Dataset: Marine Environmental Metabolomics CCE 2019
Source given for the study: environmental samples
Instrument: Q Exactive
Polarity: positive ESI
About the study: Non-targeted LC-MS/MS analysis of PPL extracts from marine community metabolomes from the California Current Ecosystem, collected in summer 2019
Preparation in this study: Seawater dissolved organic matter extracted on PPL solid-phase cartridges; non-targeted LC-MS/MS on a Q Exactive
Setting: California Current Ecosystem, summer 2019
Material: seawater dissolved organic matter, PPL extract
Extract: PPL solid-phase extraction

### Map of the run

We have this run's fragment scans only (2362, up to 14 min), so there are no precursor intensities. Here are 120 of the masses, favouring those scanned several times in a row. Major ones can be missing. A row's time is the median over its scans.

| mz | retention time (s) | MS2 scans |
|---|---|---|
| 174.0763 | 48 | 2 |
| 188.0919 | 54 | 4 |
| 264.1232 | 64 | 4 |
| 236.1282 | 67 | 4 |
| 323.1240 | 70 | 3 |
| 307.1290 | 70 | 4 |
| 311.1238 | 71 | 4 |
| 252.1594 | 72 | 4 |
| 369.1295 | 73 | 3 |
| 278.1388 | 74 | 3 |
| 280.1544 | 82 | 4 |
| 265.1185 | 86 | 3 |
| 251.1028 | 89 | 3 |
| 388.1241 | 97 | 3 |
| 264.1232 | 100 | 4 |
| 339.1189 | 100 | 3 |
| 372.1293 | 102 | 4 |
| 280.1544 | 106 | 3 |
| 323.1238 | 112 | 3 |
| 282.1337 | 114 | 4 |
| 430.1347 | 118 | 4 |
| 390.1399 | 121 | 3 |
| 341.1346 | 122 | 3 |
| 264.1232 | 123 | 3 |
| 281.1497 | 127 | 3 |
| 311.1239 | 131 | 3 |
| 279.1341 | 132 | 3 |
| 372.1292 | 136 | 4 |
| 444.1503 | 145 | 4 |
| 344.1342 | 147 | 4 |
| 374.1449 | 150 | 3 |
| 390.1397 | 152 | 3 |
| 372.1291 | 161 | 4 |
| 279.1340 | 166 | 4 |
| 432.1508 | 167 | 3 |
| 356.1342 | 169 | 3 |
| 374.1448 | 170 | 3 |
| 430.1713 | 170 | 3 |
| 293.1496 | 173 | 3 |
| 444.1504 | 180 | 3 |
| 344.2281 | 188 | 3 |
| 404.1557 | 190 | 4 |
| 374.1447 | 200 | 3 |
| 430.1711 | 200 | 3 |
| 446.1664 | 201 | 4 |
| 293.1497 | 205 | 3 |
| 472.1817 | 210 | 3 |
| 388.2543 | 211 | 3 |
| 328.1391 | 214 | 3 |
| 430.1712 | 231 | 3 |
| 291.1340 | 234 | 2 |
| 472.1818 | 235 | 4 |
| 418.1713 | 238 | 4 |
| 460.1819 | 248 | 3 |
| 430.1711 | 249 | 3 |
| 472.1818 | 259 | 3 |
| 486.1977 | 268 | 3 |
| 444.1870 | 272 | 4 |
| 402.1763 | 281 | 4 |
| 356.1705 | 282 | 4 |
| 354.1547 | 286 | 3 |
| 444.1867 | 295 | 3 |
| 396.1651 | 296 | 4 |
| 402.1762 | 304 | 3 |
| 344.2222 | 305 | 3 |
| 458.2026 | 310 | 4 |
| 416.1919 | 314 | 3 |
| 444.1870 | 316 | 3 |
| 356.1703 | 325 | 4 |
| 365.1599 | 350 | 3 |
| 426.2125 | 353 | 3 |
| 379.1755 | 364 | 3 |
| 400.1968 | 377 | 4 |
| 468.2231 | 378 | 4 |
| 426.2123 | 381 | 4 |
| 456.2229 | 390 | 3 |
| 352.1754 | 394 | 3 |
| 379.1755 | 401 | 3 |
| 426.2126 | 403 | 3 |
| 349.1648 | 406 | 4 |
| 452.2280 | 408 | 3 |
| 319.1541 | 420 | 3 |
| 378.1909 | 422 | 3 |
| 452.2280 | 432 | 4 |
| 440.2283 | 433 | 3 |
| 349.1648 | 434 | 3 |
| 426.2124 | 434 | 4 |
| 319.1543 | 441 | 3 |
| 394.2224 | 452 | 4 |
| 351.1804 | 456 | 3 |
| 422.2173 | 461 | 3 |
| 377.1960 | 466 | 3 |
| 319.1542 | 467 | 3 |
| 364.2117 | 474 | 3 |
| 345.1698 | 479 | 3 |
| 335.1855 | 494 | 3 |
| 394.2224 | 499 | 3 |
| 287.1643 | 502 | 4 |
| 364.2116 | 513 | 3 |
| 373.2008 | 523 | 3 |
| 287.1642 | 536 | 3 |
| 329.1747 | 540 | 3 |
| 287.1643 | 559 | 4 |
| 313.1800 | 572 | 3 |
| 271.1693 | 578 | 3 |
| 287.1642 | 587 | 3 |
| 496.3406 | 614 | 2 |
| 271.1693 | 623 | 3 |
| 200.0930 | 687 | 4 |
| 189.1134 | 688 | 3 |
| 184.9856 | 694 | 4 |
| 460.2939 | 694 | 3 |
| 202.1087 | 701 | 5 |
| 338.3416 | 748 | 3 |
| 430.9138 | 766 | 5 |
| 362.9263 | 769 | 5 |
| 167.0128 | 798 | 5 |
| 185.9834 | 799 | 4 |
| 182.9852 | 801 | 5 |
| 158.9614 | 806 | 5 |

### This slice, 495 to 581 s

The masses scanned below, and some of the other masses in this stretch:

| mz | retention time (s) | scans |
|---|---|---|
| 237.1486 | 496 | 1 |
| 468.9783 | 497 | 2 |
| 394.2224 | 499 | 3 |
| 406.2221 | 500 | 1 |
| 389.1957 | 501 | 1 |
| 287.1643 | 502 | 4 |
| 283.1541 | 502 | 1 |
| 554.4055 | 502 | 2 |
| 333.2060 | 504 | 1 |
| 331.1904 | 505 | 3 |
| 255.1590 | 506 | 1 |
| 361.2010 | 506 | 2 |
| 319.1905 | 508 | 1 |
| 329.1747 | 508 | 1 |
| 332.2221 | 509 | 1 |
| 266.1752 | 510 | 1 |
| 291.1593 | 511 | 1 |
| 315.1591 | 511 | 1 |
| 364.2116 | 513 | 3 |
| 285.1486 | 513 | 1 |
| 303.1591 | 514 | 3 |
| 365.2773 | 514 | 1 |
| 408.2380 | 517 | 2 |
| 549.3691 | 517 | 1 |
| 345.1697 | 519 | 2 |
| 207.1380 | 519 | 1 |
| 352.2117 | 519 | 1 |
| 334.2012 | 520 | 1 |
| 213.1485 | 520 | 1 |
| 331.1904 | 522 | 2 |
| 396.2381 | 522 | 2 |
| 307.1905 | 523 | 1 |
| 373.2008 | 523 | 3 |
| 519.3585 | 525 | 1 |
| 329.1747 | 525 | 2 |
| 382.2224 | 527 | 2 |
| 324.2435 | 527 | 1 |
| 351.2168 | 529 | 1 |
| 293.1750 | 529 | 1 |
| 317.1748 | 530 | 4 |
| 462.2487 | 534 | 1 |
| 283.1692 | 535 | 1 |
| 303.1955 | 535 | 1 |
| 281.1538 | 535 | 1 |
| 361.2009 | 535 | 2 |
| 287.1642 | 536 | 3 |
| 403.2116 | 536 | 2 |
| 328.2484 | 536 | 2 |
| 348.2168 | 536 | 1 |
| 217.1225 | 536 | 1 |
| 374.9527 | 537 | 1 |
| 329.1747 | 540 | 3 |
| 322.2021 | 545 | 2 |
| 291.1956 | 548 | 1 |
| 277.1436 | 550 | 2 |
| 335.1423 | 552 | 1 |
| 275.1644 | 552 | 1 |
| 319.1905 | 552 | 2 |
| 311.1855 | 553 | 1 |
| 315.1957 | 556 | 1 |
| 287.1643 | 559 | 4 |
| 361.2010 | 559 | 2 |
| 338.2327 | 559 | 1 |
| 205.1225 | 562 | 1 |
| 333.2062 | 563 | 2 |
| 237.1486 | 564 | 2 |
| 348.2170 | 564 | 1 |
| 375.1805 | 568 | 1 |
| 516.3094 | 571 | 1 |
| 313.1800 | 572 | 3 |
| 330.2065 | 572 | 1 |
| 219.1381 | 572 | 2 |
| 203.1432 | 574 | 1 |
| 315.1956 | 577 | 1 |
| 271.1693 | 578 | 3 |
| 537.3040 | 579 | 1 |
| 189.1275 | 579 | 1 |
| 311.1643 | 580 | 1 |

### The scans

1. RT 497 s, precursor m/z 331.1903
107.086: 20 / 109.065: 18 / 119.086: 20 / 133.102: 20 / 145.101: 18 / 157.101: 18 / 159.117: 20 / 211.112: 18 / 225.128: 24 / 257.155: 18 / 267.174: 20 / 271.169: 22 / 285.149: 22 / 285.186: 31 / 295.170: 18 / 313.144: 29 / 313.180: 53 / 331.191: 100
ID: Composition C20H27O4+; not identified further.
Fragment ions:
107.086 C8H11+
109.065 C7H9O+
119.086 C9H11+
133.102 C10H13+
159.117 C12H15+
211.112 C15H15O+
225.128 C16H17O+
257.155 C17H21O2+
271.169 C18H23O2+
285.149 C18H21O3+
285.186 C19H25O2+
295.170 C20H23O2+
313.180 C20H25O3+
331.191 C20H27O4+ precursor

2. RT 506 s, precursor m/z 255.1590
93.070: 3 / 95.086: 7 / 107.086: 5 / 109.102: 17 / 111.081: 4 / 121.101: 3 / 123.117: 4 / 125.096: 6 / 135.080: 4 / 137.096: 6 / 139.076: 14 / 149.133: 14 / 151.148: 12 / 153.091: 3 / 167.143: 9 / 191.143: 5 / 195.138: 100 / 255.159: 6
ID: Composition C14H23O4+; not identified further.
Fragment ions:
95.086 C7H11+
107.086 C8H11+
109.102 C8H13+
111.081 C7H11O+
125.096 C8H13O+
135.080 C9H11O+
137.096 C9H13O+
139.076 C8H11O2+
149.133 C11H17+
151.148 C11H19+
167.143 C11H19O+
191.143 C13H19O+
195.138 C12H19O2+
255.159 C14H23O4+ precursor

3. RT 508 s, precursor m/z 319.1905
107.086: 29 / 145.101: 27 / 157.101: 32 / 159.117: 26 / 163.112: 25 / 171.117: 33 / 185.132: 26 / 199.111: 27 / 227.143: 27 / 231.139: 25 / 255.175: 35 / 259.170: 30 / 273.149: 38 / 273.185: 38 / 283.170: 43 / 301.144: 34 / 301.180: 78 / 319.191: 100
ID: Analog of parthenolide (C=C1C(=O)OC2C1CCC(C)=CCCC1(C)OC21); mass difference +70.0419, +C4H6O. So [M+H]+ of C19H26O4. The link is tentative.
Fragment ions:
107.086 C8H11+
159.117 C12H15+
163.112 C11H15O+
171.117 C13H15+
231.139 C15H19O2+
255.175 C18H23O+
259.170 C17H23O2+
273.149 C17H21O3+
273.185 C18H25O2+
283.170 C19H23O2+
301.180 C19H25O3+
319.191 C19H27O4+ precursor

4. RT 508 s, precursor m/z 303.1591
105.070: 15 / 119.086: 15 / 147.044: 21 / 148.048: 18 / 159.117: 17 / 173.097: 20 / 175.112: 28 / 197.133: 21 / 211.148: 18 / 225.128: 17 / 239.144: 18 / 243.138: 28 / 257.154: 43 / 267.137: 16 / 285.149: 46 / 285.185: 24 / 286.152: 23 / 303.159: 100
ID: Composition C18H23O4+; not identified further.
Fragment ions:
105.070 C8H9+
119.086 C9H11+
147.044 C9H7O2+
159.117 C12H15+
175.112 C12H15O+
197.133 C15H17+
225.128 C16H17O+
239.144 C17H19O+
243.138 C16H19O2+
257.154 C17H21O2+
285.149 C18H21O3+
303.159 C18H23O4+ precursor

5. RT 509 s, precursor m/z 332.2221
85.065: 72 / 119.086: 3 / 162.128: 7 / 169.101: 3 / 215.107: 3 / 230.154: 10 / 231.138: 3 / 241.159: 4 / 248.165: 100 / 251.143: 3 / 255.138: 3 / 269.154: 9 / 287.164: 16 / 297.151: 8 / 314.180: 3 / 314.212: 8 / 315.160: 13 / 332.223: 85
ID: Composition C20H30NO3+; not identified further.
Fragment ions:
85.065 C5H9O+
162.128 C11H16N+
230.154 C15H20NO+
248.165 C15H22NO2+
269.154 C18H21O2+
314.212 C20H28NO2+
332.223 C20H30NO3+ precursor

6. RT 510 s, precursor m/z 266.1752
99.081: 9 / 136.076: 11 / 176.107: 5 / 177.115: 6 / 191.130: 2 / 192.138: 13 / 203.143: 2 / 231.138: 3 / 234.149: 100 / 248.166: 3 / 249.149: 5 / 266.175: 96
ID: Composition C15H24NO3+; not identified further.
Fragment ions:
99.081 C6H11O+
136.076 C8H10NO+
192.138 C12H18NO+
234.149 C14H20NO2+
249.149 C15H21O3+
266.175 C15H24NO3+ precursor

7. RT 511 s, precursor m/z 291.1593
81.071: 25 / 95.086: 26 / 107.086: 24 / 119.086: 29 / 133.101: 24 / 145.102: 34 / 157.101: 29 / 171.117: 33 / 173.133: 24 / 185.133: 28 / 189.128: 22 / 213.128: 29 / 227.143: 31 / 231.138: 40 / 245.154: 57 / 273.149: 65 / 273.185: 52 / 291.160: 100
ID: Composition C17H23O4+; not identified further.
Fragment ions:
81.071 C6H9+
95.086 C7H11+
107.086 C8H11+
119.086 C9H11+
133.101 C10H13+
171.117 C13H15+
173.133 C13H17+
185.133 C14H17+
189.128 C13H17O+
213.128 C15H17O+
227.143 C16H19O+
231.138 C15H19O2+
273.149 C17H21O3+
291.160 C17H23O4+ precursor

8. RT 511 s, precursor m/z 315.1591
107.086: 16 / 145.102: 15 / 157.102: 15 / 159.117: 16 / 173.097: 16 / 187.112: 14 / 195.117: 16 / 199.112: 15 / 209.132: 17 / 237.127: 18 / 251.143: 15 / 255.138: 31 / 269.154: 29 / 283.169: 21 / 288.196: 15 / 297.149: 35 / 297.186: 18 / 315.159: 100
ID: Composition C19H23O4+; not identified further.
Fragment ions:
107.086 C8H11+
159.117 C12H15+
187.112 C13H15O+
195.117 C15H15+
199.112 C14H15O+
251.143 C18H19O+
255.138 C17H19O2+
269.154 C18H21O2+
297.149 C19H21O3+
315.159 C19H23O4+ precursor

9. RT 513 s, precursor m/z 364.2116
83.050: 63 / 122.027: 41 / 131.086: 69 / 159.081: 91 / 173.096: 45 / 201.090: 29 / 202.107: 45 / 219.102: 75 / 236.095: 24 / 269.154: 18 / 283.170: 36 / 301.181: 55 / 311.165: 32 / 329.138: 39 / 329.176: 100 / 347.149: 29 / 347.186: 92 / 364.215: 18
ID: Composition C20H30NO5+; not identified further.
Fragment ions:
83.050 C5H7O+
131.086 C10H11+
159.081 C11H11O+
202.107 C9H16NO4+
219.102 C13H15O3+
269.154 C18H21O2+
283.170 C19H23O2+
301.181 C19H25O3+
311.165 C20H23O3+
329.176 C20H25O4+
347.186 C20H27O5+
364.215 C20H30NO5+ precursor

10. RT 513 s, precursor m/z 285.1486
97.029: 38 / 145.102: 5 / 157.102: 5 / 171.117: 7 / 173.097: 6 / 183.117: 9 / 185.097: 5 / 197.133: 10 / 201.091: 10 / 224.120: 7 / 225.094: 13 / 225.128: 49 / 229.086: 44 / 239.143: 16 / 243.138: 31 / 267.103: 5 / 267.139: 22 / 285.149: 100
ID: Composition C18H21O3+; not identified further.
Fragment ions:
97.029 C5H5O2+
171.117 C13H15+
183.117 C14H15+
185.097 C13H13O+
197.133 C15H17+
201.091 C13H13O2+
224.120 C16H16O+•
225.128 C16H17O+
229.086 C14H13O3+
243.138 C16H19O2+
267.139 C18H19O2+
285.149 C18H21O3+ precursor

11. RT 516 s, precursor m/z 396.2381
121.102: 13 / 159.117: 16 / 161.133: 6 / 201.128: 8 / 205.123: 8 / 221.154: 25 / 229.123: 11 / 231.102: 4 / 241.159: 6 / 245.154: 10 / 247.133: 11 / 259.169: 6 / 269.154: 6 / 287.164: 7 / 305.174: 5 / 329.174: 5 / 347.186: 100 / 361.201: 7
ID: Likely formula C21H30O6 ([M+NH4]+, ion C21H34NO6+).
Fragment ions:
121.102 C9H13+
159.117 C12H15+
161.133 C12H17+
201.128 C14H17O+
205.123 C13H17O2+
221.154 C14H21O2+
245.154 C16H21O2+
247.133 C15H19O3+
269.154 C18H21O2+
287.164 C18H23O3+
347.186 C20H27O5+
361.201 C21H29O5+

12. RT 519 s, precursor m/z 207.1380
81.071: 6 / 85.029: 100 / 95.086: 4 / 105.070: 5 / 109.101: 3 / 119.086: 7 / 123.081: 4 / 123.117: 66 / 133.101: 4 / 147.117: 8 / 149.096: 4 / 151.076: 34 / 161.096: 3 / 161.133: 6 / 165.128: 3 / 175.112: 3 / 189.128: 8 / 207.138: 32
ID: Composition C13H19O2+; not identified further.
Fragment ions:
81.071 C6H9+
85.029 C4H5O2+
95.086 C7H11+
105.070 C8H9+
119.086 C9H11+
123.117 C9H15+
133.101 C10H13+
147.117 C11H15+
149.096 C10H13O+
151.076 C9H11O2+
161.133 C12H17+
189.128 C13H17O+
207.138 C13H19O2+ precursor

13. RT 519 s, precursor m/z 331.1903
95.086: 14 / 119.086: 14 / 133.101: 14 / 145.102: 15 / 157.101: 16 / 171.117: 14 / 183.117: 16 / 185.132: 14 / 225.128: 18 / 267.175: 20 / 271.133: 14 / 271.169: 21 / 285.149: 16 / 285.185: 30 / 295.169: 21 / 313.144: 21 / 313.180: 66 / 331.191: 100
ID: Composition C20H27O4+; not identified further.
Fragment ions:
95.086 C7H11+
119.086 C9H11+
133.101 C10H13+
171.117 C13H15+
183.117 C14H15+
225.128 C16H17O+
267.175 C19H23O+
285.149 C18H21O3+
285.185 C19H25O2+
313.180 C20H25O3+
331.191 C20H27O4+ precursor

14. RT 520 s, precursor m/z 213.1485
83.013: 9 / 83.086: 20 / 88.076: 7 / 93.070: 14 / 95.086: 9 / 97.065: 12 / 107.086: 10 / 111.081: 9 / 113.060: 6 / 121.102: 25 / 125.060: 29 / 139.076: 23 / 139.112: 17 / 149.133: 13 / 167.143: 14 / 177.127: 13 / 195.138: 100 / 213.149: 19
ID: Likely formula C12H20O3 ([M+H]+, ion C12H21O3+).
Fragment ions:
83.013 C4H3O2+
83.086 C6H11+
93.070 C7H9+
95.086 C7H11+
97.065 C6H9O+
107.086 C8H11+
111.081 C7H11O+
113.060 C6H9O2+
121.102 C9H13+
125.060 C7H9O2+
139.076 C8H11O2+
139.112 C9H15O+
149.133 C11H17+
167.143 C11H19O+
177.127 C12H17O+
195.138 C12H19O2+
213.149 C12H21O3+ precursor

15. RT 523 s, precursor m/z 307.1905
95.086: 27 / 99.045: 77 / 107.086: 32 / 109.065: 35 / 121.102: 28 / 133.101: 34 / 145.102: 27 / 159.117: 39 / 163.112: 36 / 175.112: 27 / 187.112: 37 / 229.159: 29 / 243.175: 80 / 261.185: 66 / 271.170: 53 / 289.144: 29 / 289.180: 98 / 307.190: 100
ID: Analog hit: parthenolide | C=C1C(=O)OC2C1CCC(C)=CCCC1(C)OC21 | [M+H]+ | delta +58.0419 | +C3H6O. Ion C18H27O4+, neutral C18H26O4. The scaffold is a hypothesis.
Fragment ions:
95.086 C7H11+
107.086 C8H11+
109.065 C7H9O+
121.102 C9H13+
133.101 C10H13+
159.117 C12H15+
163.112 C11H15O+
175.112 C12H15O+
187.112 C13H15O+
229.159 C16H21O+
243.175 C17H23O+
261.185 C17H25O2+
271.170 C18H23O2+
289.180 C18H25O3+
307.190 C18H27O4+ precursor

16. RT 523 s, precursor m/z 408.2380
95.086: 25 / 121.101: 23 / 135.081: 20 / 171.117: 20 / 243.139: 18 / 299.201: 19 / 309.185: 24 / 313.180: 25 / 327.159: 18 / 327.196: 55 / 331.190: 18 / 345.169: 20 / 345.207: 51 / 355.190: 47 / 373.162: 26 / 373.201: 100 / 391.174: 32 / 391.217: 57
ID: Likely formula C22H30O6 ([M+NH4]+, ion C22H34NO6+).
Fragment ions:
95.086 C7H11+
121.101 C9H13+
135.081 C9H11O+
171.117 C13H15+
243.139 C16H19O2+
327.159 C20H23O4+
327.196 C21H27O3+
345.207 C21H29O4+
373.201 C22H29O5+

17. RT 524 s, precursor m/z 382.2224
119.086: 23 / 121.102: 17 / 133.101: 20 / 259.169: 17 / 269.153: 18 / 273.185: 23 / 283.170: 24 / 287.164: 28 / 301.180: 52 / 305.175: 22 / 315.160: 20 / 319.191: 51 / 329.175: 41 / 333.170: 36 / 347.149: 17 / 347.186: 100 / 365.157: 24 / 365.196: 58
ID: Likely formula C20H28O6 ([M+NH4]+, ion C20H32NO6+).
Fragment ions:
119.086 C9H11+
121.102 C9H13+
133.101 C10H13+
259.169 C17H23O2+
273.185 C18H25O2+
283.170 C19H23O2+
287.164 C18H23O3+
301.180 C19H25O3+
305.175 C18H25O4+
315.160 C19H23O4+
319.191 C19H27O4+
329.175 C20H25O4+
333.170 C19H25O5+
347.186 C20H27O5+

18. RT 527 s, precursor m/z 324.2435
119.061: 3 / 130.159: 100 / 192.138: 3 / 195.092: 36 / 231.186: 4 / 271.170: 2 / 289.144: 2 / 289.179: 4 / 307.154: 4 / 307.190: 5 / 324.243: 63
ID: Ranked ion formulas (unconfirmed): C21H30N3+, score 0.60. Assuming C21H30N3+: fragment formulas: 231.186 C15H23N2+, 195.092 C13H11N2+, 130.159 C8H20N+. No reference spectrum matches.

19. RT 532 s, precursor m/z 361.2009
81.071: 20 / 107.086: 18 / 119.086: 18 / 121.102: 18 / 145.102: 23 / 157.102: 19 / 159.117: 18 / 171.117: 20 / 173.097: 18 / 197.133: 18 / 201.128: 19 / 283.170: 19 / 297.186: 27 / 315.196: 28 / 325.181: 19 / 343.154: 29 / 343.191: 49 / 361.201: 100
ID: Composition C21H29O5+; not identified further.
Fragment ions:
81.071 C6H9+
107.086 C8H11+
119.086 C9H11+
121.102 C9H13+
159.117 C12H15+
171.117 C13H15+
197.133 C15H17+
201.128 C14H17O+
283.170 C19H23O2+
297.186 C20H25O2+
315.196 C20H27O3+
325.181 C21H25O3+
343.191 C21H27O4+
361.201 C21H29O5+ precursor

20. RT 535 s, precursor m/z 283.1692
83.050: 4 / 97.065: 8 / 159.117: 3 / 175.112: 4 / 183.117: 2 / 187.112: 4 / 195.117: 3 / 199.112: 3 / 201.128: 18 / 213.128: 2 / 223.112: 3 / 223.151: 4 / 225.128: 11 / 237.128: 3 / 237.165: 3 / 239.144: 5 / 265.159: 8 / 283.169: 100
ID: Composition C19H23O2+; not identified further.
Fragment ions:
83.050 C5H7O+
97.065 C6H9O+
159.117 C12H15+
175.112 C12H15O+
183.117 C14H15+
187.112 C13H15O+
195.117 C15H15+
199.112 C14H15O+
201.128 C14H17O+
213.128 C15H17O+
223.112 C16H15O+
225.128 C16H17O+
237.128 C17H17O+
237.165 C18H21+
239.144 C17H19O+
283.169 C19H23O2+ precursor

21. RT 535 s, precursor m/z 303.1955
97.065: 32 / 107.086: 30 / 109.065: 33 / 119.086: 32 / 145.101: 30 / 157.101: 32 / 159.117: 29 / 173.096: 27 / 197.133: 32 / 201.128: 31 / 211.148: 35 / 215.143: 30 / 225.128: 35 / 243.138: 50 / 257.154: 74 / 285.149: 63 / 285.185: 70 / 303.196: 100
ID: Composition C19H27O3+; not identified further.
Fragment ions:
97.065 C6H9O+
107.086 C8H11+
109.065 C7H9O+
119.086 C9H11+
159.117 C12H15+
197.133 C15H17+
201.128 C14H17O+
211.148 C16H19+
215.143 C15H19O+
225.128 C16H17O+
257.154 C17H21O2+
285.185 C19H25O2+
303.196 C19H27O3+ precursor

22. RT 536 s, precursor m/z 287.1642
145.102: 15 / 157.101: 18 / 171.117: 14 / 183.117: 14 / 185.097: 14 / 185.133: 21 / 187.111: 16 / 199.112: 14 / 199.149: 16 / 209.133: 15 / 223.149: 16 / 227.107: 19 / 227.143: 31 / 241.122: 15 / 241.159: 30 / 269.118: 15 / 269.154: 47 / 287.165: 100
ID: Composition C18H23O3+; not identified further.
Fragment ions:
171.117 C13H15+
183.117 C14H15+
185.097 C13H13O+
185.133 C14H17+
199.112 C14H15O+
199.149 C15H19+
209.133 C16H17+
223.149 C17H19+
227.107 C15H15O2+
227.143 C16H19O+
241.159 C17H21O+
269.154 C18H21O2+
287.165 C18H23O3+ precursor

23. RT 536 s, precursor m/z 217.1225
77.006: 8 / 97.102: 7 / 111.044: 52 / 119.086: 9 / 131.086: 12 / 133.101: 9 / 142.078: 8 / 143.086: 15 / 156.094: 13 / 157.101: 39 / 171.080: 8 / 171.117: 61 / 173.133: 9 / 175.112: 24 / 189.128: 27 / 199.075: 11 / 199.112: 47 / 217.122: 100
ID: Composition C14H17O2+; not identified further.
Fragment ions:
97.102 C7H13+
111.044 C6H7O2+
119.086 C9H11+
131.086 C10H11+
133.101 C10H13+
142.078 C11H10+•
143.086 C11H11+
156.094 C12H12+•
171.117 C13H15+
173.133 C13H17+
175.112 C12H15O+
189.128 C13H17O+
199.112 C14H15O+
217.122 C14H17O2+ precursor

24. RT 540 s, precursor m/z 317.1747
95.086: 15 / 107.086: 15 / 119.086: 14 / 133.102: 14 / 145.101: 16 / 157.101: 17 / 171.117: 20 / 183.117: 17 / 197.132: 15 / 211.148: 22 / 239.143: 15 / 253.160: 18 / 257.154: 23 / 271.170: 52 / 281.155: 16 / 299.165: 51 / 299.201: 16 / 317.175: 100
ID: Likely formula C19H24O4 ([M+H]+, ion C19H25O4+).
Fragment ions:
95.086 C7H11+
107.086 C8H11+
119.086 C9H11+
133.102 C10H13+
171.117 C13H15+
253.160 C18H21O+
257.154 C17H21O2+
271.170 C18H23O2+
281.155 C19H21O2+
299.165 C19H23O3+
317.175 C19H25O4+ precursor

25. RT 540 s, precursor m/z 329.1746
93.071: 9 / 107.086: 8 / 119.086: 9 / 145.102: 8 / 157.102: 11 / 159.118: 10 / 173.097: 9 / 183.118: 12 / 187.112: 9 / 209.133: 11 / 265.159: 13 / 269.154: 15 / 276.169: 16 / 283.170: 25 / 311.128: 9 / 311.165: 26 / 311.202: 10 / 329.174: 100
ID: Composition C20H25O4+; not identified further.
Fragment ions:
93.071 C7H9+
107.086 C8H11+
119.086 C9H11+
159.118 C12H15+
183.118 C14H15+
187.112 C13H15O+
209.133 C16H17+
283.170 C19H23O2+
311.165 C20H23O3+
329.174 C20H25O4+ precursor

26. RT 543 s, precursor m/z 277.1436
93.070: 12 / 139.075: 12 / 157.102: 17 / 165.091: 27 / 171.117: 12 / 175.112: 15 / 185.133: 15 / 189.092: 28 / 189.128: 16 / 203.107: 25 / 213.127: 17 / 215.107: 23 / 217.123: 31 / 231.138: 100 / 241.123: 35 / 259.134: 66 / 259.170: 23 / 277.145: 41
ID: Level 3: related to the [M+H]+ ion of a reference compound, CC(C(=O)O)=C1CCC2(C)CCC(=O)C(C)C2C1=O, with +C (+12.0000 Da). Formula C16H20O4, [M+H]+. The link is tentative.
Fragment ions:
93.070 C7H9+
171.117 C13H15+
175.112 C12H15O+
185.133 C14H17+
189.092 C12H13O2+
189.128 C13H17O+
203.107 C13H15O2+
213.127 C15H17O+
217.123 C14H17O2+
231.138 C15H19O2+
241.123 C16H17O2+
259.134 C16H19O3+
277.145 C16H21O4+ precursor

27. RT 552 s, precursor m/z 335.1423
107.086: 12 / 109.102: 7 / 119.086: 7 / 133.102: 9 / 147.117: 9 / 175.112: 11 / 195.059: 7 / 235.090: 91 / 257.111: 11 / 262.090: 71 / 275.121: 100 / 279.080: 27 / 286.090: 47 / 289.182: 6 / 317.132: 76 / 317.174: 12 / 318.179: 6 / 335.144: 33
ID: Level 4: C17H22N2O3S | [M+H]+.
Fragment ions:
107.086 C8H11+
109.102 C8H13+
119.086 C9H11+
133.102 C10H13+
147.117 C11H15+
175.112 C12H15O+
195.059 C9H11N2OS+
235.090 C12H15N2OS+
257.111 C15H17N2S+
262.090 C14H16NO2S+
275.121 C15H19N2OS+
279.080 C13H15N2O3S+
286.090 C16H16NO2S+
317.132 C17H21N2O2S+
335.144 C17H23N2O3S+ precursor

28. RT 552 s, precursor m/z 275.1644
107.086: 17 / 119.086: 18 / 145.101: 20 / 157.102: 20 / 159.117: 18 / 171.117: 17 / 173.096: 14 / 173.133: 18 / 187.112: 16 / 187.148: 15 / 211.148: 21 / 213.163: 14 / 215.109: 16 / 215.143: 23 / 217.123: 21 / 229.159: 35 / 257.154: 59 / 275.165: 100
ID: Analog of Damsin (C=C1C(=O)OC2C1CCC(C)C1CCC(=O)C12C); mass difference +26.0157, +C2H2. Formula C17H22O3, [M+H]+. Treat the relationship as a lead only.
Fragment ions:
107.086 C8H11+
119.086 C9H11+
159.117 C12H15+
171.117 C13H15+
173.133 C13H17+
187.112 C13H15O+
187.148 C14H19+
211.148 C16H19+
215.143 C15H19O+
217.123 C14H17O2+
229.159 C16H21O+
257.154 C17H21O2+
275.165 C17H23O3+ precursor

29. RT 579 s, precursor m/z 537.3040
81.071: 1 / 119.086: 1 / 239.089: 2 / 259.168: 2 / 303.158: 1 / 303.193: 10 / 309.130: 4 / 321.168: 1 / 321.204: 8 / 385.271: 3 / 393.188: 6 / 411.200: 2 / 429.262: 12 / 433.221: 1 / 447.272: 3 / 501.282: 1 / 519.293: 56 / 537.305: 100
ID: Likely formula C27H46O9 ([M+Na]+, ion C27H46NaO9+).
Fragment ions:
321.204 C17H30NaO4+
429.262 C24H38NaO5+
447.272 C24H40NaO6+
519.293 C27H44NaO8+
537.305 C27H46NaO9+ precursor

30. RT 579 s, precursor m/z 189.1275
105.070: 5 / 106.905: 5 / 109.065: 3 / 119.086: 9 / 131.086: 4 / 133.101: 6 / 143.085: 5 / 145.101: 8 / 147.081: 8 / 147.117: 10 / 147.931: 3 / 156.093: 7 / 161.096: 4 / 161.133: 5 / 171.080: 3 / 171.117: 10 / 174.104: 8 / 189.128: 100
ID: Likely formula C13H16O ([M+H]+, ion C13H17O+).
Fragment ions:
105.070 C8H9+
109.065 C7H9O+
119.086 C9H11+
131.086 C10H11+
133.101 C10H13+
143.085 C11H11+
147.081 C10H11O+
147.117 C11H15+
156.093 C12H12+•
161.096 C11H13O+
161.133 C12H17+
171.117 C13H15+
174.104 C12H14O+•
189.128 C13H17O+ precursor

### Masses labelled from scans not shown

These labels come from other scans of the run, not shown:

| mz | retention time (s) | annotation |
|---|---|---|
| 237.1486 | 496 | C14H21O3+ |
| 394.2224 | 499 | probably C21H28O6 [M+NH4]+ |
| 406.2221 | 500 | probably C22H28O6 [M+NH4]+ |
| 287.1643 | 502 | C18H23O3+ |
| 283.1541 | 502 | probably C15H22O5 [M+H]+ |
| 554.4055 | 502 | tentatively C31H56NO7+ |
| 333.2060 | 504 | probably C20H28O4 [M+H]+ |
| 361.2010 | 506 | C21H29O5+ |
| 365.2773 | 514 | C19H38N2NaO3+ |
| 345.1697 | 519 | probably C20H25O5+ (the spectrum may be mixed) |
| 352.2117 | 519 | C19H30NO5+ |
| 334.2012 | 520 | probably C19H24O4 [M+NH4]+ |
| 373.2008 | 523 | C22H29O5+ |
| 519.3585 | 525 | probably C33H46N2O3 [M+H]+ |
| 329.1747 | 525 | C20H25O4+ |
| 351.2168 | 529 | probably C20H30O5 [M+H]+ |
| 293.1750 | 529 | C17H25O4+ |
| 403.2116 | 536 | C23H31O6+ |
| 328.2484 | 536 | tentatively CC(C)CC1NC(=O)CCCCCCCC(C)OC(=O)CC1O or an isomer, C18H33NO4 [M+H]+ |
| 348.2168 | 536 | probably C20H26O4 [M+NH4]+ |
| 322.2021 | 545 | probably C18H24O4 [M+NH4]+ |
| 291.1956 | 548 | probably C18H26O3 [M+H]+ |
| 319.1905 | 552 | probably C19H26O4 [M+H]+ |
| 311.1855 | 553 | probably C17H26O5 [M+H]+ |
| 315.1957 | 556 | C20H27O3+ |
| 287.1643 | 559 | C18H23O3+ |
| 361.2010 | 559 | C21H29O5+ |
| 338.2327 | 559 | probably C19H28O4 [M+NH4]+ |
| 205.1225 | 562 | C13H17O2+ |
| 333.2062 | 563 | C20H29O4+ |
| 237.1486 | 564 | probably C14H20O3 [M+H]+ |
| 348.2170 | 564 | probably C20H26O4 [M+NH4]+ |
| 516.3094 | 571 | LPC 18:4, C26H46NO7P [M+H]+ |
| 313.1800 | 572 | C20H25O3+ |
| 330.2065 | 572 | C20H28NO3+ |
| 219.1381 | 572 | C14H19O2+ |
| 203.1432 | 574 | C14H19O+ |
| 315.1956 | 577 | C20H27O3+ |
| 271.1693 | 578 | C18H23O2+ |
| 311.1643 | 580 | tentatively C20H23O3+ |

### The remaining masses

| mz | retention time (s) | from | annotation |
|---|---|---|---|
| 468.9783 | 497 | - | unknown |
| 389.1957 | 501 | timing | probably [M+H]+ of the molecule that gives 406.2221 (C22H28O6) |
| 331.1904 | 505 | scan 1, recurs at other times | C20H27O4+ (perhaps background, or a peak's tail) |
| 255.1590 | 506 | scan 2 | C14H23O4+ |
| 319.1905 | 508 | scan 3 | probably C19H26O4 [M+H]+ |
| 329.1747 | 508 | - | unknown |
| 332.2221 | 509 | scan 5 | C20H30NO3+ |
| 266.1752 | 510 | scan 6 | C15H24NO3+ |
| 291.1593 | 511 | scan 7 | C17H23O4+ |
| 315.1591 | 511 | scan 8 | C19H23O4+ |
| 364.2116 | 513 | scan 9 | C20H30NO5+ |
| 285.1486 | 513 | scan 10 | C18H21O3+ |
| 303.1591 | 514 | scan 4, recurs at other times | C18H23O4+ (perhaps background, or a peak's tail) |
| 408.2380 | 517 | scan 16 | probably C22H30O6 [M+NH4]+ |
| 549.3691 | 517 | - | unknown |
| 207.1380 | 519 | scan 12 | C13H19O2+ |
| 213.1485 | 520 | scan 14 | probably C12H20O3 [M+H]+ |
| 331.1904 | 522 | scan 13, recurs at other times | C20H27O4+ (perhaps background, or a peak's tail) |
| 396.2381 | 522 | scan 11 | probably C21H30O6 [M+NH4]+ |
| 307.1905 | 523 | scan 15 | probably C18H26O4 [M+H]+ |
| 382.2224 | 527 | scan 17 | probably C20H28O6 [M+NH4]+ |
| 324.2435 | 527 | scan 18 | unknown |
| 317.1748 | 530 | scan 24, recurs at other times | probably C19H24O4 [M+H]+ (perhaps background, or a peak's tail) |
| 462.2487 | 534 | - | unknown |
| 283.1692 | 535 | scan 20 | C19H23O2+ |
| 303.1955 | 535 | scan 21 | C19H27O3+ |
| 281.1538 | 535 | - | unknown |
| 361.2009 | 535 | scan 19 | C21H29O5+ |
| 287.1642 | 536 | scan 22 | C18H23O3+ |
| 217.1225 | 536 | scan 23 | C14H17O2+ |
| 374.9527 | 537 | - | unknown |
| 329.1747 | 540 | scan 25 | C20H25O4+ |
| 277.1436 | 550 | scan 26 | probably C16H20O4 [M+H]+ |
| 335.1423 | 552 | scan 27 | probably C17H22N2O3S [M+H]+ |
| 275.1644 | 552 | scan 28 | probably C17H22O3 [M+H]+ |
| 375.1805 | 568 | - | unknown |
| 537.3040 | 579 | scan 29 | probably C27H46O9 [M+Na]+ |
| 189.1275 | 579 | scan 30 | probably C13H16O [M+H]+ |

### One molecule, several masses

- At 500 s, 2 masses probably come from one molecule, C22H28O6: 406.2221 [M+NH4]+ and 389.1957 [M+H]+.